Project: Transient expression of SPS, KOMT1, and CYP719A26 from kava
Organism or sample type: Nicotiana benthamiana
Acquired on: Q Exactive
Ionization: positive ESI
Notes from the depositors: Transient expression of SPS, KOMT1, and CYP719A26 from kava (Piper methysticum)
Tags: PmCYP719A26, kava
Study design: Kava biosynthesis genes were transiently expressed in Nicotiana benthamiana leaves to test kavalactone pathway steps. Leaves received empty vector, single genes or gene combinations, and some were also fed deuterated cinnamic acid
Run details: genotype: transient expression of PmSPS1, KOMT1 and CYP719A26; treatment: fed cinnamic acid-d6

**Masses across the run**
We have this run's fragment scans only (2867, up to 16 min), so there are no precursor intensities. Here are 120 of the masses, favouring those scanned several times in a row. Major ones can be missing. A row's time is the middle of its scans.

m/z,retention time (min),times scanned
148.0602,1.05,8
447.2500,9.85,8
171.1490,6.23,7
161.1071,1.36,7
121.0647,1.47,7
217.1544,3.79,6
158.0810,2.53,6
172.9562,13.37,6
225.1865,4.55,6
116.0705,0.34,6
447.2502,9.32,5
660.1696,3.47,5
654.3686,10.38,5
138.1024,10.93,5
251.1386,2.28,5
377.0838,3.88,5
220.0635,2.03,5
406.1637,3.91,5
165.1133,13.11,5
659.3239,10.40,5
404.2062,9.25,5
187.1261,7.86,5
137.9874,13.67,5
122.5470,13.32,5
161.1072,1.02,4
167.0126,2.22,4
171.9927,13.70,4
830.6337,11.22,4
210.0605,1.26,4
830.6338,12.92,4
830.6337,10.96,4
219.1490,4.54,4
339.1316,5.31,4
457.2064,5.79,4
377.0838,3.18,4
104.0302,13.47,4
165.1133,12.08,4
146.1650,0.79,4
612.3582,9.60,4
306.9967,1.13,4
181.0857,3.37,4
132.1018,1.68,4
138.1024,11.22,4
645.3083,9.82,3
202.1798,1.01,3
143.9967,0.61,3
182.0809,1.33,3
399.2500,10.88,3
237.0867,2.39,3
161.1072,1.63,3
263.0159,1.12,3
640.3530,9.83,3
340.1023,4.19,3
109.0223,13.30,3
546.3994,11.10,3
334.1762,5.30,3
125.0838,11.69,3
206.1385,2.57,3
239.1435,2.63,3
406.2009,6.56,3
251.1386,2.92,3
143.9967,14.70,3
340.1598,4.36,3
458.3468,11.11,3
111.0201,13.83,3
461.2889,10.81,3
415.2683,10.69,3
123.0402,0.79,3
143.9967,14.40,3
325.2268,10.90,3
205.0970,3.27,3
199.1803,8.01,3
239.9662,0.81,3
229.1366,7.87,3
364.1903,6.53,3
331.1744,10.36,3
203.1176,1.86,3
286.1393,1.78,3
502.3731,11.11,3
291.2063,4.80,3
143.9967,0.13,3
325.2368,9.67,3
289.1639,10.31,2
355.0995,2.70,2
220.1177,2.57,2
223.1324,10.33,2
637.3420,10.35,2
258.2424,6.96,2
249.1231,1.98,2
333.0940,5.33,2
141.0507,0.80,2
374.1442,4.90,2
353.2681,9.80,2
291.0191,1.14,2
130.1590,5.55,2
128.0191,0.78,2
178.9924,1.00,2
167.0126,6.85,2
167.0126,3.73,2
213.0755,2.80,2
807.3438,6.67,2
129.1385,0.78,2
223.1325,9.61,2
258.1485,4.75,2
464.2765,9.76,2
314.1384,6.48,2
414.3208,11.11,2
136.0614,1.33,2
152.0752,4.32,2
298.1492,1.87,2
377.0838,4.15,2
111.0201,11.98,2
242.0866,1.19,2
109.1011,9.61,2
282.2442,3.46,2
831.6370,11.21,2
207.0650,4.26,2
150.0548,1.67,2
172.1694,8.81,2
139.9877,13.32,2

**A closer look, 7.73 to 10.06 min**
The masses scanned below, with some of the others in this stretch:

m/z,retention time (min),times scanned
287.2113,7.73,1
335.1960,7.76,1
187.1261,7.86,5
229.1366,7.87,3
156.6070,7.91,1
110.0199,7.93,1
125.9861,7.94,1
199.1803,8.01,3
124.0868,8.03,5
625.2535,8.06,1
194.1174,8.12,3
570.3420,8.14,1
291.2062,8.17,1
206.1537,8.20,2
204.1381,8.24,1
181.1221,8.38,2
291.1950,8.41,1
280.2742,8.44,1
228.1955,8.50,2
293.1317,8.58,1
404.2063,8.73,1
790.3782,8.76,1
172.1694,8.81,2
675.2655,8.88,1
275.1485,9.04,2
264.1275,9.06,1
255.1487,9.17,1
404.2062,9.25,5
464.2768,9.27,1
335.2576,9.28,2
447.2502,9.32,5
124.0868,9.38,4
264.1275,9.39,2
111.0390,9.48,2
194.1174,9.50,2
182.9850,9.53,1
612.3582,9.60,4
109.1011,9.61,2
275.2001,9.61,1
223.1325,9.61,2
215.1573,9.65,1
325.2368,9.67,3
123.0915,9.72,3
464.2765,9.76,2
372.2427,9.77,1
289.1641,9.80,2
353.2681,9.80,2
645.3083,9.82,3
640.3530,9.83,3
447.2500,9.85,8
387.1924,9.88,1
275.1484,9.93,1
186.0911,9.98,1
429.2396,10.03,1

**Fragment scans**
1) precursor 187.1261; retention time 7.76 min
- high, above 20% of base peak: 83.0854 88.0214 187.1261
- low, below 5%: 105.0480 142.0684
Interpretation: [M+H]+ of C9H18N2S, probably 3-cyclohexyl-1,1-dimethylthiourea, CN(C)C(=S)NC1CCCCC1.
Peak assignments: 83.0854 = C6H11+ (piece *C1CCCCC1); 88.0214 = C3H6NS+ (loss of C6H13N); 105.0480 = C3H9N2S+ (loss of C6H10); 142.0684 = C7H12NS+ (loss of C2H7N); 187.1261 = C9H19N2S+ (precursor)
Ranked candidates for C9H18N2S [M+H]+: 3-cyclohexyl-1,1-dimethylthiourea, CN(C)C(=S)NC1CCCCC1 75%; not listed 25%

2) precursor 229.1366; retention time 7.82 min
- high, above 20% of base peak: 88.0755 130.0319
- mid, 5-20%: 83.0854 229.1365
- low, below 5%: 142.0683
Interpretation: [M+H]+ of C11H20N2OS, probably N-cyclohexylmorpholine-4-carbothioamide, S=C(NC1CCCCC1)N1CCOCC1.
Peak assignments: 83.0854 = C6H11+ (piece *C1CCCCC1); 88.0755 = C4H10NO+ (piece *N1CCOCC1); 130.0319 = C5H8NOS+ (piece *C(=S)N1CCOCC1); 229.1365 = C11H21N2OS+ (precursor)
Ranked candidates for C11H20N2OS [M+H]+: N-cyclohexylmorpholine-4-carbothioamide, S=C(NC1CCCCC1)N1CCOCC1 74%; not listed 26%

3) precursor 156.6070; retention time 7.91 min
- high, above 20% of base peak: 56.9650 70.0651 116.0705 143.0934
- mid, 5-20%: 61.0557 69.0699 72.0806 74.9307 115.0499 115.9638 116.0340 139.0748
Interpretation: No confident formula. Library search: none.

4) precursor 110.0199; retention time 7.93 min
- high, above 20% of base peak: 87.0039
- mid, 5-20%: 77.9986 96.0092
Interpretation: Reads as inorganic or metal-containing ion. This scan alone may not settle the call.

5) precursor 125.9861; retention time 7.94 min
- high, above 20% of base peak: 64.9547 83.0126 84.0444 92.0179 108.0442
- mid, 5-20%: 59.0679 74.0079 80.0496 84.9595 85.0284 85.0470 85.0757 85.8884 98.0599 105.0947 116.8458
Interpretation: No confident formula. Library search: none.

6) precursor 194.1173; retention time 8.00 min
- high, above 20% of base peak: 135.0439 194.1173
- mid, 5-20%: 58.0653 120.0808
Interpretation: Tentatively (4-carboxyphenyl)methyl-trimethylazanium, C[N+](C)(C)Cc1ccc(C(=O)O)cc1 or a related isomer (C11H16NO2, [M]+).
Peak assignments: 58.0653 = C3H8N+; 120.0808 = C8H10N+ (loss of C3H6O2); 135.0439 = C8H7O2+ (loss of C3H9N); 194.1173 = C11H16NO2+ (precursor)
Ranked candidates for C11H16NO2 [M]+: (4-carboxyphenyl)methyl-trimethylazanium, C[N+](C)(C)Cc1ccc(C(=O)O)cc1 35%; (3-carboxyphenyl)methyl-trimethylazanium, C[N+](C)(C)Cc1cccc(C(=O)O)c1 6%; not listed 59%

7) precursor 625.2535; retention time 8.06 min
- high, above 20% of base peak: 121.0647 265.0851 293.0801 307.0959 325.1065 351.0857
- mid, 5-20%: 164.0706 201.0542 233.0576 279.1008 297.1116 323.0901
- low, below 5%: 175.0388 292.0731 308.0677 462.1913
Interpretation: [M+H]+ of C36H36N2O8; best candidate, uncertain: Grossamide or its isomer, COc1cc(C2Oc3c(OC)cc(C=CC(=O)NCCc4ccc(O)cc4)cc3C2C(=O)NCCc2ccc(O)cc2)ccc1O.
Peak assignments: 121.0647 = C8H9O+; 164.0706 = C9H10NO2+; 201.0542 = C12H9O3+; 265.0851 = C17H13O3+; 279.1008 = C18H15O3+; 293.0801 = C18H13O4+; 297.1116 = C18H17O4+; 307.0959 = C19H15O4+; 323.0901 = C19H15O5+; 325.1065 = C19H17O5+; 351.0857 = C20H15O6+
Ranked candidates for C36H36N2O8 [M+H]+: Grossamide or its isomer, COc1cc(C2Oc3c(OC)cc(C=CC(=O)NCCc4ccc(O)cc4)cc3C2C(=O)NCCc2ccc(O)cc2)ccc1O 53%; COc1cc(C=C(C(=O)NCCc2ccc(O)cc2)C(=Cc2ccc(O)c(OC)c2)C(=O)NCCc2ccc(O)cc2)ccc1O 3%; not listed 44%

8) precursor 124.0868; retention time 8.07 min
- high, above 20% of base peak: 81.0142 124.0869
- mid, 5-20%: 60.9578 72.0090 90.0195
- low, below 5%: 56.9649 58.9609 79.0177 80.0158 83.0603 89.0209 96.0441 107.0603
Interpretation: Low-mass fragments fit 107.0603 C6H7N2+, 83.0603 C4H7N2+. No confident formula. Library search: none.

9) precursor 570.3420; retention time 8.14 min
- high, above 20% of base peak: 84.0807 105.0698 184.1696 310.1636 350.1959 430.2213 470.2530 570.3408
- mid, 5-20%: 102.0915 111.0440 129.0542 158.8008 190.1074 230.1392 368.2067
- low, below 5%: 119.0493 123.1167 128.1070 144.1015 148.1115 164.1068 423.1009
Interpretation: Tentative formulas, best first: C33H48NO7+ 0.85. Assuming C33H48NO7+: assigned ions: 470.2530 C27H36NO6+, 430.2213 C24H32NO6+, 368.2067 C19H30NO6+, 350.1959 C19H28NO5+, 310.1636 C16H24NO5+, 230.1392 C11H20NO4+, 190.1074 C8H16NO4+, 184.1696 C11H22NO+, 148.1115 C10H14N+, 144.1015 C7H14NO2+, 129.0542 C6H9O3+, 128.1070 C7H14NO+, 123.1167 C9H15+, 119.0493 C8H7O+, 111.0440 C6H7O2+, 105.0698 C8H9+, 102.0915 C5H12NO+, 84.0807 C5H10N+. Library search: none.

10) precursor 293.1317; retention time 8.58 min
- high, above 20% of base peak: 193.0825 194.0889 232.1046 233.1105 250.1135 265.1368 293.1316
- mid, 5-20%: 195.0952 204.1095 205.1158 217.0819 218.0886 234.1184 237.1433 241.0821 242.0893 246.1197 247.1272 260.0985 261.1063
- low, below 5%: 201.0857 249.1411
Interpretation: Neutral losses: CO to 265.1368, CH4O to 261.1063, C2H4O2 to 233.1105. No confident formula. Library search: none.

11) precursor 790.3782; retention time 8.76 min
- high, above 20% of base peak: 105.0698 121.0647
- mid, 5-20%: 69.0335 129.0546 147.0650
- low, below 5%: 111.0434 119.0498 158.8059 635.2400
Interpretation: C44H56NO12+; most likely C22H26O6 as [2M+NH4]+. No structure assigned. This ion alone may not settle the call.
Peak assignments: 69.0335 = C4H5O+; 105.0698 = C8H9+; 121.0647 = C8H9O+; 129.0546 = C6H9O3+; 147.0650 = C6H11O4+

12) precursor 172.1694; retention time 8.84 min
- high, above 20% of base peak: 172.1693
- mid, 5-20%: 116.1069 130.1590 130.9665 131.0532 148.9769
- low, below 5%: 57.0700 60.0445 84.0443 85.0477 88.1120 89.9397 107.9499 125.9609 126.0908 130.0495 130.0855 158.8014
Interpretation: [M+H]+ of C10H21NO; best candidate, uncertain: N,N-Dibutylacetamide, CCCCN(CCCC)C(C)=O.

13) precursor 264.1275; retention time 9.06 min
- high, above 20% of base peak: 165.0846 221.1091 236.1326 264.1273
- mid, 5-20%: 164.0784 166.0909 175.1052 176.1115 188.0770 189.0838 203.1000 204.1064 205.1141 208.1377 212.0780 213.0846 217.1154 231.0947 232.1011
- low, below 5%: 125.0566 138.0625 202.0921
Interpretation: Neutral losses: CO to 236.1326, C2H4O2 to 204.1064. No confident formula. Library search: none.

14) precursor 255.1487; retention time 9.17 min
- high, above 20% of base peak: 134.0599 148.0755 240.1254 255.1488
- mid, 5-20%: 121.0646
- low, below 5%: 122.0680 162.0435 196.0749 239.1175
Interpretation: [M+H]+ of C16H18N2O; best candidate, uncertain: N,N-dimethyl-4-[4-(methylamino)benzoyl]aniline, CNc1ccc(C(=O)c2ccc(N(C)C)cc2)cc1.
Peak assignments: 121.0646 = C8H9O+; 134.0599 = C8H8NO+; 148.0755 = C9H10NO+; 240.1254 = C15H16N2O+•; 255.1488 = C16H19N2O+ (precursor)
Ranked candidates for C16H18N2O [M+H]+: N,N-dimethyl-4-[4-(methylamino)benzoyl]aniline, CNc1ccc(C(=O)c2ccc(N(C)C)cc2)cc1 63%; not listed 37%

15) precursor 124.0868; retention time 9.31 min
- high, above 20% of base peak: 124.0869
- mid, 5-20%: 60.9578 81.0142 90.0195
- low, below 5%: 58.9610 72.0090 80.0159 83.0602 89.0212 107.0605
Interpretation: Neutral losses: NH3 to 107.0605. Low-mass fragments fit 107.0605 C6H7N2+, 83.0602 C4H7N2+. No confident formula. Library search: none.

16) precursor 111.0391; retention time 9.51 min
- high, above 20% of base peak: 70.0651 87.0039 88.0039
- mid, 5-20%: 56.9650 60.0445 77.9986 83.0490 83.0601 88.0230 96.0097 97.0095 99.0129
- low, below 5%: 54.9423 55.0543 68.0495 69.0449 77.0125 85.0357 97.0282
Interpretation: Low-mass fragments fit 60.0445 C2H6NO+. No confident formula. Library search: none.

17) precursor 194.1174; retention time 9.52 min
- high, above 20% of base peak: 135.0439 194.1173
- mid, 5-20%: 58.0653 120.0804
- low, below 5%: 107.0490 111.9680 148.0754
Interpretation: Tentatively (4-carboxyphenyl)methyl-trimethylazanium, C[N+](C)(C)Cc1ccc(C(=O)O)cc1 or a related isomer (C11H16NO2, [M]+).
Peak assignments: 58.0653 = C3H8N+; 107.0490 = C7H7O+ (loss of C4H9NO); 120.0804 = C8H10N+ (loss of C3H6O2); 135.0439 = C8H7O2+ (loss of C3H9N); 148.0754 = C9H10NO+ (loss of C2H6O); 194.1173 = C11H16NO2+ (precursor)
Ranked candidates for C11H16NO2 [M]+: (4-carboxyphenyl)methyl-trimethylazanium, C[N+](C)(C)Cc1ccc(C(=O)O)cc1 35%; (3-carboxyphenyl)methyl-trimethylazanium, C[N+](C)(C)Cc1cccc(C(=O)O)c1 6%; not listed 59%

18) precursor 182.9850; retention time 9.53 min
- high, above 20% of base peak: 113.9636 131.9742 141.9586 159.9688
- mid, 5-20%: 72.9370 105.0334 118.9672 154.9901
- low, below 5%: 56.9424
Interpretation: Reads as inorganic or metal-containing ion.

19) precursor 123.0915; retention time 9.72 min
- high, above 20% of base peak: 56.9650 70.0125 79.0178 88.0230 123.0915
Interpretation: Best ion formula, uncertain: C7H11N2+. The call may need more than this one scan. Some main peaks are unassigned, so the spectrum may be mixed.

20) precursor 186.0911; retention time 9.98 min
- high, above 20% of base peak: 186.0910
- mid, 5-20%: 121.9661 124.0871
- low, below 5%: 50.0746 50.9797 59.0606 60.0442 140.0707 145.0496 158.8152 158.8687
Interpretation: No confident formula. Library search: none.

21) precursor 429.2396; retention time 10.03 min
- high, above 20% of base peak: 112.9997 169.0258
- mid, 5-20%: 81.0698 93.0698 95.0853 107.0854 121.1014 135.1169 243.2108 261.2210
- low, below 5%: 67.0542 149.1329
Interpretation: Tentative formulas, best first: C22H38O6P+ 0.77; C27H34NaO3+ 0.09. Top candidate: [M+H]+ of C22H37O6P. Assuming C22H38O6P+: fragments: 261.2210 C18H29O+, 243.2108 C18H27+, 169.0258 C4H10O5P+, 149.1329 C11H17+, 135.1169 C10H15+, 121.1014 C9H13+, 112.9997 CH6O4P+, 107.0854 C8H11+, 95.0853 C7H11+, 93.0698 C7H9+, 81.0698 C6H9+, 67.0542 C5H7+. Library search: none.

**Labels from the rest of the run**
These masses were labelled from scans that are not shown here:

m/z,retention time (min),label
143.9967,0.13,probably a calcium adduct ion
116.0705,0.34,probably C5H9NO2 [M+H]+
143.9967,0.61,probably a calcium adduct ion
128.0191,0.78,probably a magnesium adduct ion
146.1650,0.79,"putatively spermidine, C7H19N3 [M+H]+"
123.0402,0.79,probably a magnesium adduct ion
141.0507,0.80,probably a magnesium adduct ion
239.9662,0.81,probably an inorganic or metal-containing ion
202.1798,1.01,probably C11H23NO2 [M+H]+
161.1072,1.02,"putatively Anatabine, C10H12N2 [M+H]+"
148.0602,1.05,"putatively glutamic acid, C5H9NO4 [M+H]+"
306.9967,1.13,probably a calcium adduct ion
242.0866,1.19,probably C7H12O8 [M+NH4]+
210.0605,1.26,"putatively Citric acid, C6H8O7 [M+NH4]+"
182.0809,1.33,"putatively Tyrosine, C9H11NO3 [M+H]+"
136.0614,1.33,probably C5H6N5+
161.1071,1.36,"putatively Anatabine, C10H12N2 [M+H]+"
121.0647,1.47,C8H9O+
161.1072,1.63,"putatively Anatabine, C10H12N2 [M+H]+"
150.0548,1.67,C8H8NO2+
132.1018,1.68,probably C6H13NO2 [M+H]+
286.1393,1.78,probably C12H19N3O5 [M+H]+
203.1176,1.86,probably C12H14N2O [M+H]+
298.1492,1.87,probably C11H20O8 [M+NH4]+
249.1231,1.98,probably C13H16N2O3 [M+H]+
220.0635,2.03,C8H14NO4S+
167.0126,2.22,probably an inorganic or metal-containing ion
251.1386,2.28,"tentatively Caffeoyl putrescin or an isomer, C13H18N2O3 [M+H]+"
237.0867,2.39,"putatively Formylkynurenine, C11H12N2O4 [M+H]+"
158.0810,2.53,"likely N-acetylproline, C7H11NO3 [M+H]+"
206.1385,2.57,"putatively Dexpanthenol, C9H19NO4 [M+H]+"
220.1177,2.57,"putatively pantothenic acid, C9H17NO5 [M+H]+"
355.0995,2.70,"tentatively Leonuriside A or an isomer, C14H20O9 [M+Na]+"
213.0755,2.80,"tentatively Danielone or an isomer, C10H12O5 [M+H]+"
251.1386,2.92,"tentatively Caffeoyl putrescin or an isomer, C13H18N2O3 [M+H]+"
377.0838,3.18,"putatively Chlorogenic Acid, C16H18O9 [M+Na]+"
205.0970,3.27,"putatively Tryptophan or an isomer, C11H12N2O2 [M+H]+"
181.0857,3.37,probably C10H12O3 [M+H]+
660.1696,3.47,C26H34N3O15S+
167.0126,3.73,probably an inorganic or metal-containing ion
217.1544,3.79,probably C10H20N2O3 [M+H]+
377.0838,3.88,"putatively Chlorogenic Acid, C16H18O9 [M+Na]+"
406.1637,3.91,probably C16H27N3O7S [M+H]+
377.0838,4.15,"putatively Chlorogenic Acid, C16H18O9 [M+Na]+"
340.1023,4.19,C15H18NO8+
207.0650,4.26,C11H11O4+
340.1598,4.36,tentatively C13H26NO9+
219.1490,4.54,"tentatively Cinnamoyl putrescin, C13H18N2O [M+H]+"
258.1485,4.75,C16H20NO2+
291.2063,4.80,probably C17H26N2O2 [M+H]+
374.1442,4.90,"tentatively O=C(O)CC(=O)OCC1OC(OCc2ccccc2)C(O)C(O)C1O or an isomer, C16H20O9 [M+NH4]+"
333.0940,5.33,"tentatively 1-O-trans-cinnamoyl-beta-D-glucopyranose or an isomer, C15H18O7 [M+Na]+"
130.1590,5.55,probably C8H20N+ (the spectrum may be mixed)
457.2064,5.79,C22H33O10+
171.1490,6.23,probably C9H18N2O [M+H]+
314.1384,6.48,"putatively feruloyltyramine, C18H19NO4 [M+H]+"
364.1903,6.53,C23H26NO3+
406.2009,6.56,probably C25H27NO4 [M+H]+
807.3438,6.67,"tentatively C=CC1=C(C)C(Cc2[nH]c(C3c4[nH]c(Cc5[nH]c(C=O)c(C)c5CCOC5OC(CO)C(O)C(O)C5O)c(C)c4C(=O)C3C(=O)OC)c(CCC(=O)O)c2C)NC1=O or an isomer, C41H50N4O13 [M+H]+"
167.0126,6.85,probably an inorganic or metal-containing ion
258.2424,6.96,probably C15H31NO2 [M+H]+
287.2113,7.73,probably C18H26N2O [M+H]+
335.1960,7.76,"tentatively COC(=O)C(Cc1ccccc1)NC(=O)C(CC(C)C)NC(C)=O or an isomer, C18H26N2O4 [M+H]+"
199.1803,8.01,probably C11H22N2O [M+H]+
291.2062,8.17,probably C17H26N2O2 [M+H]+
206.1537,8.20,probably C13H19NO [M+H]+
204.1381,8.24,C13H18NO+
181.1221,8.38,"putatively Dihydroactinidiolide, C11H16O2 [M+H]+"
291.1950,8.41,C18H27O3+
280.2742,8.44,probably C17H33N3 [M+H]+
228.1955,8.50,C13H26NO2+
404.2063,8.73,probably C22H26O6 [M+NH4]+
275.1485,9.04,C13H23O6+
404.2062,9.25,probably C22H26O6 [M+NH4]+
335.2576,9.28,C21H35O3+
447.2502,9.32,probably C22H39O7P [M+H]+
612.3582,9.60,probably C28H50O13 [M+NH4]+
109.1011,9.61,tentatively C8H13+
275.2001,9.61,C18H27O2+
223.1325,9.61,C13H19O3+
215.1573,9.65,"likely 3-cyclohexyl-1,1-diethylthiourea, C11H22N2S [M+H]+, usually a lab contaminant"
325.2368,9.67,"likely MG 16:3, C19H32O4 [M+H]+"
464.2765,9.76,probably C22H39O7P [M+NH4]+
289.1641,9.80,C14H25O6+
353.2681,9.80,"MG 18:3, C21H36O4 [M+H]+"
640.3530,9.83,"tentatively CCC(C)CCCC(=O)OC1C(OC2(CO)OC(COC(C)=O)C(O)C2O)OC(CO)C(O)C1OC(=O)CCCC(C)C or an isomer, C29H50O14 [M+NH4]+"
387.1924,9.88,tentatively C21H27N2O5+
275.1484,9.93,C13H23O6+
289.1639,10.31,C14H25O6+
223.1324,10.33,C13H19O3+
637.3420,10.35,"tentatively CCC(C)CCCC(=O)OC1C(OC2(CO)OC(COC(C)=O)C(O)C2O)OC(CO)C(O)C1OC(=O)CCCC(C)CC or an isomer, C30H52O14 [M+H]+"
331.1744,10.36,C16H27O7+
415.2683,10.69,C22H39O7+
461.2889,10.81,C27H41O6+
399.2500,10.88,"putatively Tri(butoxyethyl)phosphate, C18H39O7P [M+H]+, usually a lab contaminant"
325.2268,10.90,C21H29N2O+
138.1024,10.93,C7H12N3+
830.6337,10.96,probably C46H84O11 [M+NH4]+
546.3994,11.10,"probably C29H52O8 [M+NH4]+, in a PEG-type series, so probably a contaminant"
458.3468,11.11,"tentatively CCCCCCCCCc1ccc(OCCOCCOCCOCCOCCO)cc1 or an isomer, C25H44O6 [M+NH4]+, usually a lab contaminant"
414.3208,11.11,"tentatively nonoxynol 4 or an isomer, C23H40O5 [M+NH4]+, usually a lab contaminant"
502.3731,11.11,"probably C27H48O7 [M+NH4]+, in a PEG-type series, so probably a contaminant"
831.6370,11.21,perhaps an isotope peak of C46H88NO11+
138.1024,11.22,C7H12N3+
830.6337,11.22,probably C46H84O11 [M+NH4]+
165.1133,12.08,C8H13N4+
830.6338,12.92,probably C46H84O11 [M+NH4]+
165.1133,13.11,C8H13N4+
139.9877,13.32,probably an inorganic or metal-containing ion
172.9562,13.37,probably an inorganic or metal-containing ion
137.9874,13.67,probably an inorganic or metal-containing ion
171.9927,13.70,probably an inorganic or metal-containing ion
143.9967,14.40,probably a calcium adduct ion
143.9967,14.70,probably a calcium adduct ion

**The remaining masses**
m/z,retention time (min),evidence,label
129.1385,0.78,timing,probably [M+H-NH3]+ of the molecule that gives 146.1650 (putatively spermidine)
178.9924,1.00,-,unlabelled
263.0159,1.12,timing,probably [M+K]+ of the molecule that gives 242.0866 (C7H12O8)
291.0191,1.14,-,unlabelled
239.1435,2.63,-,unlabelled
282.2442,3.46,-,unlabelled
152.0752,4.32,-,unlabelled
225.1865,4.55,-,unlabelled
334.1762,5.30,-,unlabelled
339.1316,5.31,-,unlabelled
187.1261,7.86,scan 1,"likely 3-cyclohexyl-1,1-dimethylthiourea, C9H18N2S [M+H]+"
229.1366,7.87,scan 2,"likely N-cyclohexylmorpholine-4-carbothioamide, C11H20N2OS [M+H]+, usually a lab contaminant"
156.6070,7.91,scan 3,unlabelled
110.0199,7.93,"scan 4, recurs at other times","probably an inorganic or metal-containing ion (perhaps background, or a peak's tail)"
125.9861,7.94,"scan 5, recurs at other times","unlabelled (perhaps background, or a peak's tail)"
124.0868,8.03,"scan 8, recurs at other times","unlabelled (perhaps background, or a peak's tail)"
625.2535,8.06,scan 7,"tentatively Grossamide or its isomer, C36H36N2O8 [M+H]+"
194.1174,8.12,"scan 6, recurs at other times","tentatively (4-carboxyphenyl)methyl-trimethylazanium or an isomer, C11H16NO2 [M]+, usually a lab contaminant (perhaps background, or a peak's tail)"
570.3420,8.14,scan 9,unlabelled
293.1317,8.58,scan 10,unlabelled
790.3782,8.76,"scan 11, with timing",probably [2M+NH4]+ of the molecule that gives 404.2063 (C22H26O6)
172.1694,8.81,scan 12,"tentatively N,N-Dibutylacetamide, C10H21NO [M+H]+, usually a lab contaminant"
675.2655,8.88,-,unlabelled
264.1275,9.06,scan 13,unlabelled
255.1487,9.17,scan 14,"tentatively N,N-dimethyl-4-[4-(methylamino)benzoyl]aniline, C16H18N2O [M+H]+, usually a lab contaminant"
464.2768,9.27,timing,probably [M+NH4]+ of the molecule that gives 447.2502 (C22H39O7P)
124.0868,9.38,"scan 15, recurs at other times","unlabelled (perhaps background, or a peak's tail)"
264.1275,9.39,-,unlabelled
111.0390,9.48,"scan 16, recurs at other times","unlabelled (perhaps background, or a peak's tail)"
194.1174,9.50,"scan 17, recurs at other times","tentatively (4-carboxyphenyl)methyl-trimethylazanium or an isomer, C11H16NO2 [M]+, usually a lab contaminant (perhaps background, or a peak's tail)"
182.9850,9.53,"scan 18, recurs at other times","probably an inorganic or metal-containing ion (perhaps background, or a peak's tail)"
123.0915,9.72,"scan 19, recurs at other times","tentatively C7H11N2+ (the spectrum may be mixed) (perhaps background, or a peak's tail)"
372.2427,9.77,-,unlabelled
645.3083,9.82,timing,probably [M+Na]+ of the molecule that gives 640.3530 (C29H50O14)
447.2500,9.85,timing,probably [M+H]+ of the molecule that gives 464.2765 (C22H39O7P)
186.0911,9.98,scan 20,unlabelled
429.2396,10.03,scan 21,unlabelled
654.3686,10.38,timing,probably [M+NH4]+ of the molecule that gives 637.3420 (C30H52O14)
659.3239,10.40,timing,probably [M+Na]+ of the molecule that gives 637.3420 (C30H52O14)
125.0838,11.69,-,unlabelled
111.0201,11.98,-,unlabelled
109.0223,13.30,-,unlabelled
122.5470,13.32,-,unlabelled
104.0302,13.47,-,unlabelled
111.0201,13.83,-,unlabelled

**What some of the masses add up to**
- At 0.79 min, 2 masses probably come from one molecule, putatively spermidine (C7H19N3): 146.1650 [M+H]+ and 129.1385 [M+H-NH3]+.
- At 1.19 min, 2 masses probably come from one molecule, C7H12O8: 242.0866 [M+NH4]+ and 263.0159 [M+K]+.
- At 8.73 min, 2 masses probably come from one molecule, C22H26O6: 404.2063 [M+NH4]+ and 790.3782 [2M+NH4]+.
- At 9.32 min, 2 masses probably come from one molecule, C22H39O7P: 447.2502 [M+H]+ and 464.2768 [M+NH4]+.
- At 9.76 min, 2 masses probably come from one molecule, C22H39O7P: 464.2765 [M+NH4]+ and 447.2500 [M+H]+.
- At 9.83 min, 2 masses probably come from one molecule, tentatively CCC(C)CCCC(=O)OC1C(OC2(CO)OC(COC(C)=O)C(O)C2O)OC(CO)C(O)C1OC(=O)CCCC(C)C or an isomer (C29H50O14): 640.3530 [M+NH4]+ and 645.3083 [M+Na]+.
- At 10.35 min, 3 masses probably come from one molecule, tentatively CCC(C)CCCC(=O)OC1C(OC2(CO)OC(COC(C)=O)C(O)C2O)OC(CO)C(O)C1OC(=O)CCCC(C)CC or an isomer (C30H52O14): 637.3420 [M+H]+, 659.3239 [M+Na]+ and 654.3686 [M+NH4]+.